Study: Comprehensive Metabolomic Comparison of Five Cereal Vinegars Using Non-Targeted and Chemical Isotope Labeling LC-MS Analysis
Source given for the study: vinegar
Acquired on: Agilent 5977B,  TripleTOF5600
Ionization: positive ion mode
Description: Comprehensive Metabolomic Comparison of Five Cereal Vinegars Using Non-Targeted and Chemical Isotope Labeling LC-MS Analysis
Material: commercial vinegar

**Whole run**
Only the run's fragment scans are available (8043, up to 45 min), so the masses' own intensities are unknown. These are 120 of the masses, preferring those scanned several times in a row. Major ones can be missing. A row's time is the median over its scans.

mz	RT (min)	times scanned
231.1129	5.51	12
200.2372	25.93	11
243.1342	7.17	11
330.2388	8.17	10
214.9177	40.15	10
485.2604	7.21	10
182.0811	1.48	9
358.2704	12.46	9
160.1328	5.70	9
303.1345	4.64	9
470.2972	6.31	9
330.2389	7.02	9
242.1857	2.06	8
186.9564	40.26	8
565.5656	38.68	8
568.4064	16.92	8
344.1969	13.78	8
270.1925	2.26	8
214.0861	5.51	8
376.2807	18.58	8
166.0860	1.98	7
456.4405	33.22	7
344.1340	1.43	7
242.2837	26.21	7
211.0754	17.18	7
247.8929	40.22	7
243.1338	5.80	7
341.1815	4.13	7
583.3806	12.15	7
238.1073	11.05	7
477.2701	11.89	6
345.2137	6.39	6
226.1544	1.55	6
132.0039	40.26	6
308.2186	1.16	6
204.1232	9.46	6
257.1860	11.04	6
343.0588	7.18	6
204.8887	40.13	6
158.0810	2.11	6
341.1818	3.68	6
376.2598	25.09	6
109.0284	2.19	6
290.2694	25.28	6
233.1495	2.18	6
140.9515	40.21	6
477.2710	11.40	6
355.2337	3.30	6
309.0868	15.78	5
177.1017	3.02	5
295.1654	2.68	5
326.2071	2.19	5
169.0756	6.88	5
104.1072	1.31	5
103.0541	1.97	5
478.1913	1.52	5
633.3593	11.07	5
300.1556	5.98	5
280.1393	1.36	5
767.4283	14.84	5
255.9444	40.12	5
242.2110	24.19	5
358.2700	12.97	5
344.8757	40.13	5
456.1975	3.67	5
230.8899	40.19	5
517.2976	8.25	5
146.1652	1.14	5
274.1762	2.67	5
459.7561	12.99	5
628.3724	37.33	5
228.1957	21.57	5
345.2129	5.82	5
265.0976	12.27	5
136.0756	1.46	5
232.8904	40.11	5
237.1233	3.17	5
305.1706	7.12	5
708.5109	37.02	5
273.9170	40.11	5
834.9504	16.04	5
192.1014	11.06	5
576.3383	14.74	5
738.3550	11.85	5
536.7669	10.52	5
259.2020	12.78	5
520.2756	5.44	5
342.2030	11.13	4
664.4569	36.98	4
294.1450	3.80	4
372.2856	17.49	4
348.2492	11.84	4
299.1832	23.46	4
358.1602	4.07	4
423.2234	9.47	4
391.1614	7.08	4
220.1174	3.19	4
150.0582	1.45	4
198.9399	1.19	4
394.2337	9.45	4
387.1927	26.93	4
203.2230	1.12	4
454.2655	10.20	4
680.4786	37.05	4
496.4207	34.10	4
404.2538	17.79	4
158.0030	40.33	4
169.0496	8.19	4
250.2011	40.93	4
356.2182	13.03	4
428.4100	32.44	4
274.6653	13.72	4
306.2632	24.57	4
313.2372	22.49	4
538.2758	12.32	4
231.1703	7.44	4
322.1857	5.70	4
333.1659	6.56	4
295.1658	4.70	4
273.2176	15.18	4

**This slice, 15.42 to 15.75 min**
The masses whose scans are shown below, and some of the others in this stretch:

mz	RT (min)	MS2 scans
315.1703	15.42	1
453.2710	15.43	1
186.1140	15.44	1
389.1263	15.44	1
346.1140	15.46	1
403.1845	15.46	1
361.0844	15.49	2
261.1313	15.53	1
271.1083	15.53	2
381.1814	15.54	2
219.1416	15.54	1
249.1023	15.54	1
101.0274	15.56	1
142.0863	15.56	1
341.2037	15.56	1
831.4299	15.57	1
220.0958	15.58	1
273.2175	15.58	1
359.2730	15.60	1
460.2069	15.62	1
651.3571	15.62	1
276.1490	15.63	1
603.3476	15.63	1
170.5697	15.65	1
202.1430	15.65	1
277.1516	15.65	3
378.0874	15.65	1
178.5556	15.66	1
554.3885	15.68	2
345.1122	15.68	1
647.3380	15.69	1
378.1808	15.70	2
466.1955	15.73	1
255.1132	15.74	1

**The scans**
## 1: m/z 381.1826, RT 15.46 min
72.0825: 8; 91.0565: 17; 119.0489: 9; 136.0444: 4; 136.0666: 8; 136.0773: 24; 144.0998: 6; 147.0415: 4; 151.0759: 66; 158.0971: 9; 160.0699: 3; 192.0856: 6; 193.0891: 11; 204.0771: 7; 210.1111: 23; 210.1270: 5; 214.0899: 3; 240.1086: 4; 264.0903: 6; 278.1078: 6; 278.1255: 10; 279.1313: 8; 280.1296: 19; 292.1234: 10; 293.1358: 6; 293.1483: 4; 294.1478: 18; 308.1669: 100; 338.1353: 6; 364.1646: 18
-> Composition C22H25N2O4+; not identified further. A better scan would help confirm this.

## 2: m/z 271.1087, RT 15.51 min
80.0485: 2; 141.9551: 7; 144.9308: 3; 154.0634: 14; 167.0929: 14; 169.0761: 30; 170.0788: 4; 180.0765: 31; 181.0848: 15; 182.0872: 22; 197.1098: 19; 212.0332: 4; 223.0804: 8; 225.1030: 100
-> Losses from the precursor: CH2O2 to 225.1030, C2H2O3 to 197.1098. No formula scored well. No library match.

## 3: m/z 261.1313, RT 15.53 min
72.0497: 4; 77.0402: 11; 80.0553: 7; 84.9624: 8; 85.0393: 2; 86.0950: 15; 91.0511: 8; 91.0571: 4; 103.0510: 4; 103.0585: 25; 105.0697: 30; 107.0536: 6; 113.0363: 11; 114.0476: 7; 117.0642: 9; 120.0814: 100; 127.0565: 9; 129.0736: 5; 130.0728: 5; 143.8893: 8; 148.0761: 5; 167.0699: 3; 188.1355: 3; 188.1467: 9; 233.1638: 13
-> By mass alone: 120.0814 C8H10N+, 105.0697 C8H9+. Possible markers: 120.0814 (phenylalanine immonium). No formula scored well. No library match.

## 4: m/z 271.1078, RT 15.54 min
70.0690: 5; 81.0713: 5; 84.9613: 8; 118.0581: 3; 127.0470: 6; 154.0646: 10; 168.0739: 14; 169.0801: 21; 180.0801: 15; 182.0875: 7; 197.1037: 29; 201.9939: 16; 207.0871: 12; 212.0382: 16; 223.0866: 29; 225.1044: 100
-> Tentative composition C15H15N2O3+.

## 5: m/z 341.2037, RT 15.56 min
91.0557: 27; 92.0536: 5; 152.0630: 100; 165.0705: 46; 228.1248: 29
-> Tentative composition C15H30N2NaO5+. Estimated probability 0.53.
Chance of each structure for C15H30N2O5 [M+Na]+:
- Pegvaliase, COCCOCCCCCC(=O)NCCCCC(N)C(=O)O (41%)
- none of these (59%)
Peak formulas, by exact mass:
- 165.0705: C13H9+
- 152.0630: C12H8+•

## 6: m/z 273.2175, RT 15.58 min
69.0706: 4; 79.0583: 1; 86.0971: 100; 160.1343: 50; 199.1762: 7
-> Ion C14H29N2O3+, likely [M+H]+ of C14H28N2O3; structure open. Estimated probability 0.99. Class: Carboxylic acids and derivatives.
Peak formulas, by exact mass:
- 160.1343: C8H18NO2+
- 86.0971: C5H12N+
- 69.0706: C5H9+

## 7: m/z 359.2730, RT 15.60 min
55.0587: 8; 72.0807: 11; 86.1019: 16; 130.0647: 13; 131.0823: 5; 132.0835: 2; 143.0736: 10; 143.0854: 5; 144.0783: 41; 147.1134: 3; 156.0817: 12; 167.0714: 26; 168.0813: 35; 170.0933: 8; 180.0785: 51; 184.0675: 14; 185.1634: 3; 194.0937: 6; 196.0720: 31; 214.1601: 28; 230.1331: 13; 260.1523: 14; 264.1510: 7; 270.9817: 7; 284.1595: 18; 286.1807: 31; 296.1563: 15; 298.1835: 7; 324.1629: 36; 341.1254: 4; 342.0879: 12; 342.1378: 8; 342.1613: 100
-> Tentative composition C18H36N3O4+. The selected precursor is its M+1 isotope peak.

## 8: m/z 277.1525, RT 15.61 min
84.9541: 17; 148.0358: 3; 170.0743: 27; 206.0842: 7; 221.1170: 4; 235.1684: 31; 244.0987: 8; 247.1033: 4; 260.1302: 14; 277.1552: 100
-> Tentative composition C18H18N3+. The selected precursor is its M+1 isotope peak.

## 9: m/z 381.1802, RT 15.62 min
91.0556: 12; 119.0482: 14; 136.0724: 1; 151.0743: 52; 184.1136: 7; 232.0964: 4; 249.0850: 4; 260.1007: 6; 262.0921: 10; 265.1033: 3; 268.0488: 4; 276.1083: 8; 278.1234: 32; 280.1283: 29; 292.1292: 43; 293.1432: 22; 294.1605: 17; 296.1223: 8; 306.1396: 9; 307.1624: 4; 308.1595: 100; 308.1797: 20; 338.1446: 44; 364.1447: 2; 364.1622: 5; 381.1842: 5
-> Composition C22H25N2O4+; not identified further. A better scan would help confirm this. Some main peaks are unassigned, so the spectrum may be mixed.

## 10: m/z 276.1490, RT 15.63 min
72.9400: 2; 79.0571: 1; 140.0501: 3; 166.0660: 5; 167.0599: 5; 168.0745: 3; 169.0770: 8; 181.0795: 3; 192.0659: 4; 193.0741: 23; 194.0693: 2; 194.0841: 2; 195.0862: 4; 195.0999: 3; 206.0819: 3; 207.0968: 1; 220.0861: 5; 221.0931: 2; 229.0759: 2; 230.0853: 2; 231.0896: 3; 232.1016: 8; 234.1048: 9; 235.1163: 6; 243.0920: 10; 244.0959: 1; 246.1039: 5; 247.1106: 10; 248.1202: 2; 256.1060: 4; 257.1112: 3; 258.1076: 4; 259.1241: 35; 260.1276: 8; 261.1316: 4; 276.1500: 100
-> Losses from the precursor: NH3 to 259.1241, C4H8 to 220.0861. No formula scored well. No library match.

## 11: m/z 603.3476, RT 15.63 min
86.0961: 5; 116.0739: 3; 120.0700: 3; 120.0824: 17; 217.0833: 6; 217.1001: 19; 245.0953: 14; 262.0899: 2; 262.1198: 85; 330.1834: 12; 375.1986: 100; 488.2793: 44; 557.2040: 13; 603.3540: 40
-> Ion C30H47N6O7+, likely [M+H]+ of C30H46N6O7; structure open. Estimated probability 0.90.
Peak formulas, by exact mass:
- 603.3540: C30H47N6O7+ precursor
- 375.1986: C14H27N6O6+
- 262.1198: C13H16N3O3+
- 86.0961: C5H12N+

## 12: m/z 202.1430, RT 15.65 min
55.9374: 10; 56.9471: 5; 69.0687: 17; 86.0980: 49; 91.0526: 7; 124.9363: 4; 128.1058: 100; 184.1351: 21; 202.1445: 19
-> Tentative composition C10H20NO3+.

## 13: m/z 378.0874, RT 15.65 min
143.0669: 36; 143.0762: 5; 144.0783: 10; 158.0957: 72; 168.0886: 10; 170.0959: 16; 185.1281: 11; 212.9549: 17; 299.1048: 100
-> By mass alone: 170.0959 C12H12N+. No formula scored well. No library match.

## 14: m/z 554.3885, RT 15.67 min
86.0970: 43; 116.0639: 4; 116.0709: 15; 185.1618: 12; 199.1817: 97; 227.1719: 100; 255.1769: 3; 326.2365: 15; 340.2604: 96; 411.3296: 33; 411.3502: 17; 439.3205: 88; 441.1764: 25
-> Tentative composition C28H52N5O6+. Estimated probability 0.72.
Peak formulas, by exact mass:
- 439.3205: C27H41N3O2+•
- 411.3502: C26H43N4+
- 340.2604: C18H34N3O3+
- 199.1817: C11H23N2O+
- 116.0709: C5H10NO2+
- 86.0970: C5H12N+

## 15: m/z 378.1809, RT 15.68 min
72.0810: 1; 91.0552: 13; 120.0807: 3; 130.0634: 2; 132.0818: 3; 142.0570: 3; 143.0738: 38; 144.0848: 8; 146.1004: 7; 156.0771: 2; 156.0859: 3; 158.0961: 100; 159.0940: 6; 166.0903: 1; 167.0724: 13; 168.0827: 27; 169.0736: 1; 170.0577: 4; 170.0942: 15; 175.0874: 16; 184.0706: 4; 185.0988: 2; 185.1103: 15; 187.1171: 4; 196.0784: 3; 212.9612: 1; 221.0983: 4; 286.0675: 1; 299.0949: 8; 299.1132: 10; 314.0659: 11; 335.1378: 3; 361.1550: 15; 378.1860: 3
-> Ion C22H24N3O3+, likely [M+H]+ of C22H23N3O3; structure open. Estimated probability 0.96.
Chance of each structure for C22H23N3O3 [M+H]+:
- CC1NC(C(=O)NC(Cc2ccccc2)C(=O)O)Cc2c1[nH]c1ccccc21 (in silico) (18%)
- none of these (82%)
Peak formulas, by exact mass:
- 378.1860: C22H24N3O3+ precursor
- 361.1550: C22H21N2O3+ (loss of NH3)
- 175.0874: C10H11N2O+
- 167.0724: C12H9N+•
- 158.0961: C11H12N+
- 143.0738: C10H9N+•
- 91.0552: C7H7+

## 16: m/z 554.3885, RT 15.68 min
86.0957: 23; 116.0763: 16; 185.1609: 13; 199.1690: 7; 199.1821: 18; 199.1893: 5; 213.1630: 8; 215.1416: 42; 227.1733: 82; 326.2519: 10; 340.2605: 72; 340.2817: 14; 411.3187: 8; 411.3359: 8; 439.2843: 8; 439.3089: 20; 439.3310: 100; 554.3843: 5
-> Tentative composition C28H52N5O6+. A better scan would help confirm this. Estimated probability 0.71.
Peak formulas, by exact mass:
- 439.3089: C26H39N4O2+
- 411.3187: C18H43N4O6+
- 340.2605: C18H34N3O3+
- 215.1416: C13H17N3+•
- 213.1630: C16H21+
- 199.1690: C12H23O2+
- 86.0957: C5H12N+

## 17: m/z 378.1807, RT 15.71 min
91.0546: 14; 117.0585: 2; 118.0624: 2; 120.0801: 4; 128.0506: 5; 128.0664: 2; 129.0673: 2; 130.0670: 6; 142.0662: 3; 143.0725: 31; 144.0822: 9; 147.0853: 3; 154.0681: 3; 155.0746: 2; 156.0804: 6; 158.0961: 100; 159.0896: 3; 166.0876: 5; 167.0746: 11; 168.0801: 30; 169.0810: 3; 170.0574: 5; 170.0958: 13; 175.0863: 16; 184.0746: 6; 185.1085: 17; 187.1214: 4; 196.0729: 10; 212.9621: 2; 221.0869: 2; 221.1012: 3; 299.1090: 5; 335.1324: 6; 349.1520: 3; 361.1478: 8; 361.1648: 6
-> Ion C22H24N3O3+, likely [M+H]+ of C22H23N3O3; structure open. Estimated probability 0.96. Class: Carboxylic acids and derivatives.
Chance of each structure for C22H23N3O3 [M+H]+:
- CC1NC(C(=O)NC(Cc2ccccc2)C(=O)O)Cc2c1[nH]c1ccccc21 (in silico) (18%)
- none of these (82%)
Peak formulas, by exact mass:
- 196.0729: C8H10N3O3+
- 185.1085: C12H13N2+
- 175.0863: C10H11N2O+
- 170.0958: C12H12N+
- 168.0801: C12H10N+
- 158.0961: C11H12N+
- 156.0804: C11H10N+
- 143.0725: C10H9N+•
- 128.0506: C9H6N+
- 120.0801: C8H10N+
- 91.0546: C7H7+

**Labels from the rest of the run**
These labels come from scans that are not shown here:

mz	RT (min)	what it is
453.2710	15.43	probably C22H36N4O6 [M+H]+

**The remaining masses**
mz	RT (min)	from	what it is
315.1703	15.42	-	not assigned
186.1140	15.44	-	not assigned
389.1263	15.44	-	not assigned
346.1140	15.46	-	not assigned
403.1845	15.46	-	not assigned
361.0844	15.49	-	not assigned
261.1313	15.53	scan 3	not assigned
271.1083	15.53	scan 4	tentatively C15H15N2O3+
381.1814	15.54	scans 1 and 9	probably C22H25N2O4+
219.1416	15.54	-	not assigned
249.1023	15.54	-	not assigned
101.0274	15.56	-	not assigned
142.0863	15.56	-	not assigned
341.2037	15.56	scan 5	tentatively C15H30N2NaO5+
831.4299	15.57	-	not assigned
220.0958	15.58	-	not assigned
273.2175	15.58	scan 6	probably C14H28N2O3 [M+H]+
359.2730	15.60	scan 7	perhaps an isotope peak of C18H36N3O4+
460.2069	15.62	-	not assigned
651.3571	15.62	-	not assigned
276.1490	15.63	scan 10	not assigned
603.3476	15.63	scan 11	probably C30H46N6O7 [M+H]+
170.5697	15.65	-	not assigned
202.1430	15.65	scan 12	tentatively C10H20NO3+
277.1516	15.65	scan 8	perhaps an isotope peak of C18H18N3+
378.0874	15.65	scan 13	not assigned
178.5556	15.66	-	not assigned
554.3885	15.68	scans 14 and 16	tentatively C28H52N5O6+
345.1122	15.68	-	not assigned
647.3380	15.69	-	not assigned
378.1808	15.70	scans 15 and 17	probably C22H23N3O3 [M+H]+
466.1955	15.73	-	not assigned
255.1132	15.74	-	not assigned